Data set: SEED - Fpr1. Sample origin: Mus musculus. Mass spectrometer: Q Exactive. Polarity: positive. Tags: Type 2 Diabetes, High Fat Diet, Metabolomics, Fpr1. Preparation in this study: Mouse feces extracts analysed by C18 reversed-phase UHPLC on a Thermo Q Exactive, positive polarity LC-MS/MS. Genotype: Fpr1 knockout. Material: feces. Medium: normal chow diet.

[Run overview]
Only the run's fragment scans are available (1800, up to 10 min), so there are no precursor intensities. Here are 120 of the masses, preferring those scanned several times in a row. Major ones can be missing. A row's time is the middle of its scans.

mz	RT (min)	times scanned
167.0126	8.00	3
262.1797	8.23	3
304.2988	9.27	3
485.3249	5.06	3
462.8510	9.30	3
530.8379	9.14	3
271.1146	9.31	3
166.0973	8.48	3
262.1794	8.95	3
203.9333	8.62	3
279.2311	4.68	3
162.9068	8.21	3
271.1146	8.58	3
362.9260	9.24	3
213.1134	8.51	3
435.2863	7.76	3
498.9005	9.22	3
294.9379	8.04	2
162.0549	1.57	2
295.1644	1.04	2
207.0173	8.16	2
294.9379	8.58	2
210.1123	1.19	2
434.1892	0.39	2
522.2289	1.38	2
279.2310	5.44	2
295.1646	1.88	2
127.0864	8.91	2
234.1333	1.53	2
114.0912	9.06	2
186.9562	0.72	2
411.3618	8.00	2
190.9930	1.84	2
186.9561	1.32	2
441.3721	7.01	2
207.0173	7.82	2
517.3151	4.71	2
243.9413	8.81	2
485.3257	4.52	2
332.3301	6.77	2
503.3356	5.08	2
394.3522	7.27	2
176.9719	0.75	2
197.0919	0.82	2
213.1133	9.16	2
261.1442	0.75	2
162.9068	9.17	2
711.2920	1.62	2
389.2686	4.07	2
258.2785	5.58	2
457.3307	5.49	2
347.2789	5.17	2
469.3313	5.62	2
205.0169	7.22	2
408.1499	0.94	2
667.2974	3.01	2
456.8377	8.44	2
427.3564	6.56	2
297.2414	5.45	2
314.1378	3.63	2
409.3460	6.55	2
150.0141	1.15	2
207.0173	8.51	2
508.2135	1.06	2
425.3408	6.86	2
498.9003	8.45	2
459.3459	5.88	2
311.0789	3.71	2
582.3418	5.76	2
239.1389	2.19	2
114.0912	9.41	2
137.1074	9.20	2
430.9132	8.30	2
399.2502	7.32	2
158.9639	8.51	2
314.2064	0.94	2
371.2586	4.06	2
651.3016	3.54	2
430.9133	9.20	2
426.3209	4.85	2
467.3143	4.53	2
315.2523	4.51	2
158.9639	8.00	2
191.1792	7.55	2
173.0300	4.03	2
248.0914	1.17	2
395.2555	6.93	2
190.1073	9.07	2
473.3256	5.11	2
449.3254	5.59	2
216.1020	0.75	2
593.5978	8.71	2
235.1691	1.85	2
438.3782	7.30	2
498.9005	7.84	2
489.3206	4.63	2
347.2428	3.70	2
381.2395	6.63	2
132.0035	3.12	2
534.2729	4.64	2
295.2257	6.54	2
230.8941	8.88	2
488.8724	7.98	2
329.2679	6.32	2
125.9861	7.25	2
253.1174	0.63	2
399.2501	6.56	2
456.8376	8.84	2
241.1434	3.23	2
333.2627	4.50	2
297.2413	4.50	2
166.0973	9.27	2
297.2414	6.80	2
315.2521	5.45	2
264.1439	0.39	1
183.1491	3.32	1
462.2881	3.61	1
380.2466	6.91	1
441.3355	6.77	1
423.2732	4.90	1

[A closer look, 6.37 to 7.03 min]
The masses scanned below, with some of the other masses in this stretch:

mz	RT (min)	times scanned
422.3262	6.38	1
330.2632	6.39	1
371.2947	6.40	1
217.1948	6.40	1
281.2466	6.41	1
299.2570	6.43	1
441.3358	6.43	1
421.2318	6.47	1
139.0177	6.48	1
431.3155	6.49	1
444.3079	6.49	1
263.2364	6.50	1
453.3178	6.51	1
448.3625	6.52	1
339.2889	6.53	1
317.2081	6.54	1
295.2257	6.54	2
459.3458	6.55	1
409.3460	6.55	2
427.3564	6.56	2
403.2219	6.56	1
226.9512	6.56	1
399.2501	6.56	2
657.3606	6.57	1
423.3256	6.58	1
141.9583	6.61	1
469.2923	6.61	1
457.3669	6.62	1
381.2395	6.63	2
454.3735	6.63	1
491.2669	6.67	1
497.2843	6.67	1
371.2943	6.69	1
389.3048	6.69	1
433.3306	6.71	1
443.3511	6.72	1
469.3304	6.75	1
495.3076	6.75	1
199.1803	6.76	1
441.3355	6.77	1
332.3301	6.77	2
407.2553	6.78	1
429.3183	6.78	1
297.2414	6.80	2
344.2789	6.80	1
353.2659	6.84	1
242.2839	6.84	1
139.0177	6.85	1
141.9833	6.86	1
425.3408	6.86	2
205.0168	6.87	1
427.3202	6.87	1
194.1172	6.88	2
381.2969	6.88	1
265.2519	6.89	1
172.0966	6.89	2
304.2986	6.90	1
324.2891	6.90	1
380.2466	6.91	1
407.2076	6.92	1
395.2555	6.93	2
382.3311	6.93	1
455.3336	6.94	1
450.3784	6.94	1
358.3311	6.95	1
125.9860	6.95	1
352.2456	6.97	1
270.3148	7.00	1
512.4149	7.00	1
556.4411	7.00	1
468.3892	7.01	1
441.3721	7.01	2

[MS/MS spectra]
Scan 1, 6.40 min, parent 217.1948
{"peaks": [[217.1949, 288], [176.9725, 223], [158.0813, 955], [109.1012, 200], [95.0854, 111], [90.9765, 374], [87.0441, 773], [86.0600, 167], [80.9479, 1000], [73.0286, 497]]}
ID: Tentative composition C16H25+. The call may need more than this one scan. Much of the strong signal is not assigned to this ion.

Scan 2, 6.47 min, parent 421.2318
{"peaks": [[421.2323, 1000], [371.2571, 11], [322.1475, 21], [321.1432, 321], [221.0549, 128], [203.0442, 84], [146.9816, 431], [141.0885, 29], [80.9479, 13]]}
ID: Likely formula C18H39O7P ([M+Na]+, ion C18H39NaO7P+). Class: Organic phosphoric acids and derivatives.
Assigned peaks: 141.0885 C6H14NaO2+ | 146.9816 C2H5NaO4P+ | 203.0442 C6H13NaO4P+ | 221.0549 C6H15NaO5P+ | 321.1432 C12H27NaO6P+ | 421.2323 C18H39NaO7P+ precursor
Structure candidates for C18H39O7P [M+Na]+, most likely first: Tri(butoxyethyl)phosphate, CCCCOCCOP(=O)(OCCOCCCC)OCCOCCCC: 0.17 | other: 0.83

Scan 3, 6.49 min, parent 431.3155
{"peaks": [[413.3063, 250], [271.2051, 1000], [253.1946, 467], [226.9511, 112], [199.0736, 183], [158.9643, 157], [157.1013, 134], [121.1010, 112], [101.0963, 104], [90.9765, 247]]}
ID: Ion formula C27H43O4+; adduct and structure open. Class: Steroids and steroid derivatives.
Assigned peaks: 101.0963 C6H13O+ | 121.1010 C9H13+ | 157.1013 C12H13+ | 253.1946 C19H25+ | 271.2051 C19H27O+ | 413.3063 C27H41O3+

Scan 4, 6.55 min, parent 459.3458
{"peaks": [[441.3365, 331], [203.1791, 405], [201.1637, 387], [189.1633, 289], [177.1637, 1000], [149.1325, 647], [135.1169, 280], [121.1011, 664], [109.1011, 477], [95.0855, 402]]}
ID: Likely formula C29H46O4 ([M+H]+, ion C29H47O4+). Class: Prenol lipids.
Assigned peaks: 95.0855 C7H11+ | 109.1011 C8H13+ | 121.1011 C9H13+ | 135.1169 C10H15+ | 149.1325 C11H17+ | 177.1637 C13H21+ | 189.1633 C14H21+ | 201.1637 C15H21+ | 203.1791 C15H23+ | 441.3365 C29H45O3+

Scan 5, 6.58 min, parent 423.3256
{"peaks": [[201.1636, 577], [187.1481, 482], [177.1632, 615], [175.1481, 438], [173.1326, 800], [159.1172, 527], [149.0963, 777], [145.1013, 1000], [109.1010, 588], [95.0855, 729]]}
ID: Appears at about the same time as scan 4, and the two masses fit one molecule, C29H46O4, as [M+H]+ there and [M+H-2H2O]+ here. The ion is then C29H43O2+.
Assigned peaks: 95.0855 C7H11+ | 109.1010 C8H13+ | 145.1013 C11H13+ | 149.0963 C10H13O+ | 159.1172 C12H15+ | 173.1326 C13H17+ | 175.1481 C13H19+ | 177.1632 C13H21+ | 187.1481 C14H19+ | 201.1636 C15H21+

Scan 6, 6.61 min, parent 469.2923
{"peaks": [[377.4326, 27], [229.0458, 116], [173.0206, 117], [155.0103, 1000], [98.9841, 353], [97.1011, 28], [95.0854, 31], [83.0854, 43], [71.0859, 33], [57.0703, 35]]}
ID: Lipid LPG O-16:1 (C22H45O8P, [M+H]+); chains and positions are not fixed.
Assigned peaks: 83.0854 C6H11+ | 98.9841 H4O4P+ | 155.0103 C3H8O5P+ | 173.0206 C3H10O6P+ | 229.0458 C6H14O7P+

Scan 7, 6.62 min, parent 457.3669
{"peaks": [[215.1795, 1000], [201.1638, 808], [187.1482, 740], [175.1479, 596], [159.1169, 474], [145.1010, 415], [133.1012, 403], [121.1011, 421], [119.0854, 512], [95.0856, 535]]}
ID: Likely formula C30H48O3 ([M+H]+, ion C30H49O3+). Class: Prenol lipids.
Assigned peaks: 95.0856 C7H11+ | 119.0854 C9H11+ | 121.1011 C9H13+ | 133.1012 C10H13+ | 145.1010 C11H13+ | 159.1169 C12H15+ | 175.1479 C13H19+ | 187.1482 C14H19+ | 201.1638 C15H21+ | 215.1795 C16H23+

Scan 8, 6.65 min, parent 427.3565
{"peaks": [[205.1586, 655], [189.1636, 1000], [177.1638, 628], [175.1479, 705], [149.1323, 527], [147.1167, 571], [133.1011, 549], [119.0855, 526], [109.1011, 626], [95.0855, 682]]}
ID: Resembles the [M+H]+ spectrum of a known compound (CC(=CCCC(C)C1CCC2(C)C3=CCC4C(C)(C)C(=O)CCC4(C)C3CCC12C)C(=O)O, m/z 455.3520); the precursor differs by -CO. (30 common, 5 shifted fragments) Ion C29H47O2+, neutral C29H46O2. The link is tentative.
Assigned peaks: 95.0855 C7H11+ | 109.1011 C8H13+ | 119.0855 C9H11+ | 133.1011 C10H13+ | 147.1167 C11H15+ | 149.1323 C11H17+ | 175.1479 C13H19+ | 177.1638 C13H21+ | 189.1636 C14H21+ | 205.1586 C14H21O+

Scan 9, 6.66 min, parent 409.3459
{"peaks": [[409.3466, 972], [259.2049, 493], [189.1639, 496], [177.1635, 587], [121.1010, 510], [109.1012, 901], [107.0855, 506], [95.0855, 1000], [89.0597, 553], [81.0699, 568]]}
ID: Appears at about the same time as scan 8, and the two masses fit one molecule, C29H46O2, as [M+H]+ there and [M+H-H2O]+ here. That would make the ion C29H45O+.
Assigned peaks: 81.0699 C6H9+ | 95.0855 C7H11+ | 107.0855 C8H11+ | 109.1012 C8H13+ | 121.1010 C9H13+ | 177.1635 C13H21+ | 189.1639 C14H21+ | 259.2049 C18H27O+ | 409.3466 C29H45O+ precursor

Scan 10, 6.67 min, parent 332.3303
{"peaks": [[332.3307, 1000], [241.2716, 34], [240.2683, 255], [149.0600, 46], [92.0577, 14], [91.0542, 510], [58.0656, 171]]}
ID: Ion formula C23H42N+; adduct and structure open. Class: Benzene and substituted derivatives.
Assigned peaks: 58.0656 C3H8N+ | 91.0542 C7H7+ | 240.2683 C16H34N+ | 332.3307 C23H42N+ precursor

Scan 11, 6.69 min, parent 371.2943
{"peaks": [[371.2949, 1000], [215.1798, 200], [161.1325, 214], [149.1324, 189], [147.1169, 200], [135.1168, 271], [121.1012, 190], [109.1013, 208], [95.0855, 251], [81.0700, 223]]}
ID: Ion formula C25H39O2+; adduct and structure open. Class: Steroids and steroid derivatives.
Assigned peaks: 81.0700 C6H9+ | 95.0855 C7H11+ | 109.1013 C8H13+ | 121.1012 C9H13+ | 135.1168 C10H15+ | 147.1169 C11H15+ | 149.1324 C11H17+ | 161.1325 C12H17+ | 215.1798 C16H23+ | 371.2949 C25H39O2+ precursor

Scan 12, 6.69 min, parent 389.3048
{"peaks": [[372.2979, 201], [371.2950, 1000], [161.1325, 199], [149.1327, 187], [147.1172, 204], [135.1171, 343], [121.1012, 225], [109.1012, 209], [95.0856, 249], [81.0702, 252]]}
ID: Ion formula C25H41O3+; adduct and structure open. Class: Steroids and steroid derivatives.
Assigned peaks: 81.0702 C6H9+ | 95.0856 C7H11+ | 109.1012 C8H13+ | 121.1012 C9H13+ | 135.1171 C10H15+ | 147.1172 C11H15+ | 149.1327 C11H17+ | 161.1325 C12H17+ | 371.2950 C25H39O2+
Structure candidates for C25H42O4 [M+H-H2O]+, most likely first: Methyl Deoxycholate, COC(=O)CCC(C)C1CCC2C3CCC4CC(O)CCC4(C)C3CC(O)C12C: 0.23 | COC1CCC2(C)C(CCC3C2CC(O)C2(C)C(C(C)CCC(=O)O)CCC32)C1: 0.03 | other: 0.74

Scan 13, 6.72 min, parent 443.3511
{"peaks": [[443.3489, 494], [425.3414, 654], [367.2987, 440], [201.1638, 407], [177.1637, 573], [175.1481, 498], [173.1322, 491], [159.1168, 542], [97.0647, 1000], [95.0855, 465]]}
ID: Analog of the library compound (C=C(C)C1CCC2(C(=O)O)CCC3(C)C(CCC4C5(C)CCC(=O)C(C)(C)C5C(O)CC43C)C12); mass difference -27.9949, -CO. (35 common, 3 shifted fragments) So [M+H]+ of C29H46O3. The formula is firmer than the structure.
Assigned peaks: 95.0855 C7H11+ | 159.1168 C12H15+ | 173.1322 C13H17+ | 175.1481 C13H19+ | 177.1637 C13H21+ | 201.1638 C15H21+ | 425.3414 C29H45O2+ | 443.3489 C29H47O3+ precursor

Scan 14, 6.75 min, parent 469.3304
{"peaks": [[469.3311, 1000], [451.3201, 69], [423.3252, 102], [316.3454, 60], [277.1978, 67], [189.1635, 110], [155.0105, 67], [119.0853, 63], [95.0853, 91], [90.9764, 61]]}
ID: Likely formula C30H44O4 ([M+H]+, ion C30H45O4+).
Assigned peaks: 95.0853 C7H11+ | 119.0853 C9H11+ | 189.1635 C14H21+ | 423.3252 C29H43O2+ | 451.3201 C30H43O3+ | 469.3311 C30H45O4+ precursor
Structure candidates, most likely first: 3-oxoglycyrrhetinic acid, CC1(C(=O)O)CCC2(C)CCC3(C)C(=CC(=O)C4C5(C)CCC(=O)C(C)(C)C5CCC43C)C2C1 as [M+H]+: 0.31 | CC1CCC2(C(=O)O)CCC3(C)C(=CC(=O)C4C5(C)CC6OC6C(C)(C)C5CCC43C)C2C1C as [M+H]+: 0.05 | CC1CCC23CCC4(C)C5(C)CCC6C(C)(CCC(O)C6(C)C)C5=CC(=O)C4(OC2=O)C3C1C as [M+H]+: 0.04 | Quillaic acid, CC1(C)CCC2(C(=O)O)C(O)CC3(C)C(=CCC4C5(C)CCC(O)C(C)(C=O)C5CCC43C)C2C1 as [M+H-H2O]+: 0.04 | other: 0.56

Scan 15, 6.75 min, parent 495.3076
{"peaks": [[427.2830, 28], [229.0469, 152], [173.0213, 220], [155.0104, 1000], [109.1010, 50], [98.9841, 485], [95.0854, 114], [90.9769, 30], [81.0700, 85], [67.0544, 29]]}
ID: Likely formula C24H47O8P ([M+H]+, ion C24H48O8P+). Class: Glycerophospholipids.
Assigned peaks: 81.0700 C6H9+ | 95.0854 C7H11+ | 98.9841 H4O4P+ | 109.1010 C8H13+ | 155.0104 C3H8O5P+ | 173.0213 C3H10O6P+ | 229.0469 C6H14O7P+

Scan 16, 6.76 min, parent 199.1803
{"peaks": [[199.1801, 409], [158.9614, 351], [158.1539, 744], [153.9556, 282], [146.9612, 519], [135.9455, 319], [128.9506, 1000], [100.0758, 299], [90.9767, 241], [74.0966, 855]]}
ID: Tentative composition C11H23N2O+. Much of the strong signal is not assigned to this ion.

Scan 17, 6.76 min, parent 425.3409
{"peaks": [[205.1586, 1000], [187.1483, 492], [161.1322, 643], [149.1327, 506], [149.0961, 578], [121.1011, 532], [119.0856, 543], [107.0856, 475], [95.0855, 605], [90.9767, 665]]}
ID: Ion formula C29H45O2+; adduct and structure open.
Assigned peaks: 95.0855 C7H11+ | 107.0856 C8H11+ | 119.0856 C9H11+ | 121.1011 C9H13+ | 149.0961 C10H13O+ | 149.1327 C11H17+ | 161.1322 C12H17+ | 187.1483 C14H19+ | 205.1586 C14H21O+

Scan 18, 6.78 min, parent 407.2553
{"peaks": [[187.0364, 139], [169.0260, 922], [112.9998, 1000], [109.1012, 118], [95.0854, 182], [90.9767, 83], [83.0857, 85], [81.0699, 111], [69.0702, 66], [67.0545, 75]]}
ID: Likely formula C20H39O6P ([M+H]+, ion C20H40O6P+).
Assigned peaks: 67.0545 C5H7+ | 69.0702 C5H9+ | 81.0699 C6H9+ | 83.0857 C6H11+ | 95.0854 C7H11+ | 109.1012 C8H13+ | 112.9998 CH6O4P+ | 169.0260 C4H10O5P+ | 187.0364 C4H12O6P+
Structure candidates, most likely first: CCCCCCCCCCCCCCCC(=O)OCC1COP(=O)(OC)O1 as [M+H]+ (in silico): 0.16 | CCCCCCCCCCCCCCCC(=O)OCC(O)COP(=O)(O)OC as [M+H-H2O]+: 0.09 | other: 0.75

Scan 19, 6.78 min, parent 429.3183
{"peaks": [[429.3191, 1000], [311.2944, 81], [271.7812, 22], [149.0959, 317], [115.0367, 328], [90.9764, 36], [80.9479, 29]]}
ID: Likely formula C22H46O6 ([M+Na]+, ion C22H46NaO6+). This scan alone may not settle the call.
Assigned peaks: 115.0367 C3H8NaO3+ | 149.0959 C10H13O+ | 311.2944 C20H39O2+ | 429.3191 C22H46NaO6+ precursor

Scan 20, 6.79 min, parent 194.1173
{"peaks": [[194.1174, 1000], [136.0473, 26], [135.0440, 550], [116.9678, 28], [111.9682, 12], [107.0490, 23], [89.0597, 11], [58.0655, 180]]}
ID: [M]+ of C11H16NO2; best candidate, uncertain: (4-carboxyphenyl)methyl-trimethylazanium, C[N+](C)(C)Cc1ccc(C(=O)O)cc1.
Assigned peaks: 58.0655 C3H8N+ | 107.0490 C7H7O+ | 135.0440 C8H7O2+ | 194.1174 C11H16NO2+ precursor
Structure candidates for C11H16NO2 [M]+, most likely first: (4-carboxyphenyl)methyl-trimethylazanium, C[N+](C)(C)Cc1ccc(C(=O)O)cc1: 0.58 | (3-carboxyphenyl)methyl-trimethylazanium, C[N+](C)(C)Cc1cccc(C(=O)O)c1: 0.06 | other: 0.36

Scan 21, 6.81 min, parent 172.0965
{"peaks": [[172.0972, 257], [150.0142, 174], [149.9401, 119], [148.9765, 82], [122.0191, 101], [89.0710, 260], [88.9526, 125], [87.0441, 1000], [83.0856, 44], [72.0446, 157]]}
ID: Tentative composition C8H14NO3+.
Assigned peaks: 72.0446 C3H6NO+ | 83.0856 C6H11+ | 87.0441 C4H7O2+ | 172.0972 C8H14NO3+ precursor

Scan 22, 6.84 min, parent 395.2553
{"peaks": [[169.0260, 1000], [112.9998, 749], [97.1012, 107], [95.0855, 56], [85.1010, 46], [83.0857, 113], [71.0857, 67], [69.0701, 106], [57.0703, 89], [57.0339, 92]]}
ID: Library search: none. Ranked ion formulas (unconfirmed): C19H40O6P+, score 0.74; C24H36NaO3+, score 0.08. If right, neutral C19H39O6P, [M+H]+. If C19H40O6P+: assigned product ions: 169.0260 C4H10O5P+, 112.9998 CH6O4P+, 97.1012 C7H13+, 95.0855 C7H11+, 85.1010 C6H13+, 83.0857 C6H11+, 71.0857 C5H11+, 69.0701 C5H9+, 57.0703 C4H9+, 57.0339 C3H5O+.

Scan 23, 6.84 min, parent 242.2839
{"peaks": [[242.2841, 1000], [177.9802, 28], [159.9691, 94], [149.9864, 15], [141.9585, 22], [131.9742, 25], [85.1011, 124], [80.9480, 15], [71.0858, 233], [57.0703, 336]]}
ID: Ion formula C16H36N+; adduct and structure open. Class: Organonitrogen compounds.
Assigned peaks: 57.0703 C4H9+ | 71.0858 C5H11+ | 85.1011 C6H13+ | 242.2841 C16H36N+ precursor

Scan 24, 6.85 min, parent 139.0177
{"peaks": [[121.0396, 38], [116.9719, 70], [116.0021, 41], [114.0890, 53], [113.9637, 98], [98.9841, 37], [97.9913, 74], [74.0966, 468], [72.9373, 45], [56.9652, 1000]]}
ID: Likely inorganic or metal-containing ion.

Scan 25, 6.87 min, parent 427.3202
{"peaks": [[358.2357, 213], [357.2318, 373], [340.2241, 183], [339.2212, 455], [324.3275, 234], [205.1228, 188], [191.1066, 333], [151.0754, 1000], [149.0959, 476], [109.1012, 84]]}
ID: Ion formula C28H43O3+; adduct and structure open. Class: Prenol lipids.
Assigned peaks: 109.1012 C8H13+ | 149.0959 C10H13O+ | 151.0754 C9H11O2+ | 191.1066 C12H15O2+ | 205.1228 C13H17O2+

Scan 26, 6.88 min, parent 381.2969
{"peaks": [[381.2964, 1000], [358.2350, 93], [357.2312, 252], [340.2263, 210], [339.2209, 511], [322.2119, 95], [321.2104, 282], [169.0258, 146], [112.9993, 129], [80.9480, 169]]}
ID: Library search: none. No confident formula.

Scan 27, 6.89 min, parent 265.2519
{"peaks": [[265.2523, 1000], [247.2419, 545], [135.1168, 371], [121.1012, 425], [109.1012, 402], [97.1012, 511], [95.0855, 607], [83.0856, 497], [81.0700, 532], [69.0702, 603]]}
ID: C18H34O2, seen as [M+H-H2O]+: FA 18:1. Compound class: fatty acid.
Assigned peaks: 69.0702 C5H9+ | 81.0700 C6H9+ | 83.0856 C6H11+ | 95.0855 C7H11+ | 97.1012 C7H13+ | 109.1012 C8H13+ | 121.1012 C9H13+ | 135.1168 C10H15+ | 247.2419 C18H31+ | 265.2523 C18H33O+ precursor

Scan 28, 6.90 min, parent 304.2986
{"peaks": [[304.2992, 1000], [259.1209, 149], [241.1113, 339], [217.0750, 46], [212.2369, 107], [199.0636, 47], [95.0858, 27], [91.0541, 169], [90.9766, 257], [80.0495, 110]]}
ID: Tentative composition C21H38N+.

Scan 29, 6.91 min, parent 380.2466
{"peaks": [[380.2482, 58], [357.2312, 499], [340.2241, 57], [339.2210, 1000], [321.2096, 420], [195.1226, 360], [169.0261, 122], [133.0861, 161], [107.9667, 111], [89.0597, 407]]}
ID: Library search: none. No confident formula. By mass alone: 133.0861 C6H13O3+, 89.0597 C4H9O2+. Often a marker: 133.0861 (polyethylene glycol unit), 89.0597 (polyethylene glycol unit); isomers are possible.

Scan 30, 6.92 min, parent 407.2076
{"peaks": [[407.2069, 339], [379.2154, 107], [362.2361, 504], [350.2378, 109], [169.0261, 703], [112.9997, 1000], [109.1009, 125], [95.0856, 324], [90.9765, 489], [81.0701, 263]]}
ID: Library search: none. No confident formula. By mass alone: 109.1009 C8H13+, 95.0856 C7H11+, 81.0701 C6H9+.

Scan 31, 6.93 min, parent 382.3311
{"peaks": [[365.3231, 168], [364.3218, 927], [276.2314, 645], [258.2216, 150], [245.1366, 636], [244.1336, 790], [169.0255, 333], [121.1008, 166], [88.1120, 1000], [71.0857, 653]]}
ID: Likely formula C23H43NO3 ([M+H]+, ion C23H44NO3+).
Assigned peaks: 71.0857 C5H11+ | 88.1120 C5H14N+ | 121.1008 C9H13+ | 364.3218 C23H42NO2+

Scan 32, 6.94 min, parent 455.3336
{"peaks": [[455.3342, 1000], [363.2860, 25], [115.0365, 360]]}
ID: Likely formula C24H48O6 ([M+Na]+, ion C24H48NaO6+).
Assigned peaks: 115.0365 C3H8NaO3+ | 363.2860 C21H40NaO3+ | 455.3342 C24H48NaO6+ precursor

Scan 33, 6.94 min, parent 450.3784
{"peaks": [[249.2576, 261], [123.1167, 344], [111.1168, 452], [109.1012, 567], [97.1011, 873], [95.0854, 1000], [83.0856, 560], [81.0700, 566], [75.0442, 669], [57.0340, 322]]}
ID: Appears at about the same time as scan 32, and the two masses fit one molecule, C24H48O6, as [M+Na]+ there and [M+NH4]+ here. That would make the ion C24H52NO6+.
Assigned peaks: 57.0340 C3H5O+ | 75.0442 C3H7O2+ | 81.0700 C6H9+ | 83.0856 C6H11+ | 95.0854 C7H11+ | 97.1011 C7H13+ | 109.1012 C8H13+ | 111.1168 C8H15+ | 123.1167 C9H15+

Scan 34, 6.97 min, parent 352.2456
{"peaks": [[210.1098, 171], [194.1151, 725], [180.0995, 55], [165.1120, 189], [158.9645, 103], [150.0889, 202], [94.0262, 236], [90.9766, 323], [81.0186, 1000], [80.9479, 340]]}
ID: Likely formula C18H35NO4 ([M+Na]+, ion C18H35NNaO4+).
Assigned peaks: 94.0262 C3H5NNaO+ | 150.0889 C7H13NNaO+ | 165.1120 C7H17O4+ | 180.0995 C8H15NNaO2+ | 194.1151 C9H17NNaO2+ | 210.1098 C9H17NNaO3+
Structure candidates for C18H35NO4 [M+Na]+, most likely first: CCCCCCCCC1OOC(CCCCCCCC(N)=O)O1 (in silico): 0.18 | other: 0.82

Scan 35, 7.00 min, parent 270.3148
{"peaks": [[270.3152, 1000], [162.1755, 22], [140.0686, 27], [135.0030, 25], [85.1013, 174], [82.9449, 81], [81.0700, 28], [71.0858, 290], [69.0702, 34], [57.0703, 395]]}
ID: Ion formula C18H40N+; adduct and structure open. Class: Organonitrogen compounds.
Assigned peaks: 57.0703 C4H9+ | 69.0702 C5H9+ | 71.0858 C5H11+ | 85.1013 C6H13+ | 270.3152 C18H40N+ precursor

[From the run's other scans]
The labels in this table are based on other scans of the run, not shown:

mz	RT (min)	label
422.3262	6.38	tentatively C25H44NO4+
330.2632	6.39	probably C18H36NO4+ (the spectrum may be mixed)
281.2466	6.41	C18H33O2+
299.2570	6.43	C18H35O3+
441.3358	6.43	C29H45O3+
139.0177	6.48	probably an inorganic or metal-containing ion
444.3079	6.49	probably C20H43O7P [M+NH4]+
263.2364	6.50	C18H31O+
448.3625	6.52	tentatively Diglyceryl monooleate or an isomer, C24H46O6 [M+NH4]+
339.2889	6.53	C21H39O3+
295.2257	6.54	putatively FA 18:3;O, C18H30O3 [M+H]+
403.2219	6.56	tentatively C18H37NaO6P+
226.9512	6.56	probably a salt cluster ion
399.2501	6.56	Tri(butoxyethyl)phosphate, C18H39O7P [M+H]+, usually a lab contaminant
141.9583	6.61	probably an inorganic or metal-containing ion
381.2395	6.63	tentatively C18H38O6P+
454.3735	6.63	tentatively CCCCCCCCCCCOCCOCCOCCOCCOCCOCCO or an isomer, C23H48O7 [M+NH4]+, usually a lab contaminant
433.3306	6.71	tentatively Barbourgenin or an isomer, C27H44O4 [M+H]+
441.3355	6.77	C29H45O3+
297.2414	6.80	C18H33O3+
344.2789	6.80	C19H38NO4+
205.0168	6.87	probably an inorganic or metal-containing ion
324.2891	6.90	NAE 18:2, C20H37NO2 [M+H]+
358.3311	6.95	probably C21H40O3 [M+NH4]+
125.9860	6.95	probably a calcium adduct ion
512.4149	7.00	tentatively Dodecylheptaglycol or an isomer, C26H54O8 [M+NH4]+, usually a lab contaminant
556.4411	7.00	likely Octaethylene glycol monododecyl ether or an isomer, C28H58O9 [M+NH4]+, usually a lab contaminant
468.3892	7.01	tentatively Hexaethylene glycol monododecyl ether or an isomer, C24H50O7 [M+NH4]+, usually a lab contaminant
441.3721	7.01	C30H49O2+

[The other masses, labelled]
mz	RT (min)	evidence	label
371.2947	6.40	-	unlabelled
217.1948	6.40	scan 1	tentatively C16H25+ (the spectrum may be mixed)
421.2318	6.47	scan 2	probably C18H39O7P [M+Na]+
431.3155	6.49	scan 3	C27H43O4+
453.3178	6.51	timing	probably [M+Na]+ of the molecule that gives 448.3625 (tentatively Diglyceryl monooleate or an isomer)
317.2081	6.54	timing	probably [M+Na]+ of the molecule that gives 295.2257 (putatively FA 18:3;O)
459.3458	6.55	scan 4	probably C29H46O4 [M+H]+
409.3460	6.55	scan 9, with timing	probably [M+H-H2O]+ of the molecule that gives 427.3564 (C29H46O2)
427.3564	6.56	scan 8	probably C29H46O2 [M+H]+
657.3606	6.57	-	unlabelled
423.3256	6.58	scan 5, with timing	probably [M+H-2H2O]+ of the molecule that gives 459.3458 (C29H46O4)
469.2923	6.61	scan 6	LPG O-16:1, C22H45O8P [M+H]+
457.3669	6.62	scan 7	probably C30H48O3 [M+H]+
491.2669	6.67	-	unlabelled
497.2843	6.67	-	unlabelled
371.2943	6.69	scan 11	C25H39O2+
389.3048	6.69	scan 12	C25H41O3+
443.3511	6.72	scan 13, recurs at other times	probably C29H46O3 [M+H]+ (perhaps background, or a peak's tail)
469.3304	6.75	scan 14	probably C30H44O4 [M+H]+
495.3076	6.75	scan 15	probably C24H47O8P [M+H]+
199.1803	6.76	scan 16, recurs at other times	tentatively C11H23N2O+ (the spectrum may be mixed) (perhaps background, or a peak's tail)
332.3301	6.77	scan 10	C23H42N+
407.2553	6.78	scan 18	probably C20H39O6P [M+H]+
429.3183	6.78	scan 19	probably C22H46O6 [M+Na]+
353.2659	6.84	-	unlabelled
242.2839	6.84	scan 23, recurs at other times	C16H36N+ (perhaps background, or a peak's tail)
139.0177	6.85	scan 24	probably an inorganic or metal-containing ion
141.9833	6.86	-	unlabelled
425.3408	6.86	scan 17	C29H45O2+
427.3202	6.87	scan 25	C28H43O3+
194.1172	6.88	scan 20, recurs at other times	tentatively (4-carboxyphenyl)methyl-trimethylazanium, C11H16NO2 [M]+, usually a lab contaminant (perhaps background, or a peak's tail)
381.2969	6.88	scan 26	unlabelled
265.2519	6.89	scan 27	putatively FA 18:1, C18H34O2 [M+H-H2O]+
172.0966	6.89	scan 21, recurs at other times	tentatively C8H14NO3+ (perhaps background, or a peak's tail)
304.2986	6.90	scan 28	tentatively C21H38N+
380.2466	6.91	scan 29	unlabelled
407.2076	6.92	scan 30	unlabelled
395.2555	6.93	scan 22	unlabelled
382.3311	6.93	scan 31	probably C23H43NO3 [M+H]+
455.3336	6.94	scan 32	probably C24H48O6 [M+Na]+
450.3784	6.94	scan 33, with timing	probably [M+NH4]+ of the molecule that gives 455.3336 (C24H48O6)
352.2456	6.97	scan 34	probably C18H35NO4 [M+Na]+
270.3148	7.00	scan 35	C18H40N+

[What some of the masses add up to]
- At 6.52 min, 2 masses probably come from one molecule, tentatively Diglyceryl monooleate or an isomer (C24H46O6): 448.3625 [M+NH4]+ and 453.3178 [M+Na]+.
- At 6.54 min, 2 masses probably come from one molecule, putatively FA 18:3;O (C18H30O3): 295.2257 [M+H]+ and 317.2081 [M+Na]+.
- At 6.55 min, 2 masses probably come from one molecule, C29H46O4: 459.3458 [M+H]+ and 423.3256 [M+H-2H2O]+.
- At 6.56 min, 2 masses probably come from one molecule, C29H46O2: 427.3564 [M+H]+ and 409.3460 [M+H-H2O]+.
- At 6.94 min, 2 masses probably come from one molecule, C24H48O6: 455.3336 [M+Na]+ and 450.3784 [M+NH4]+.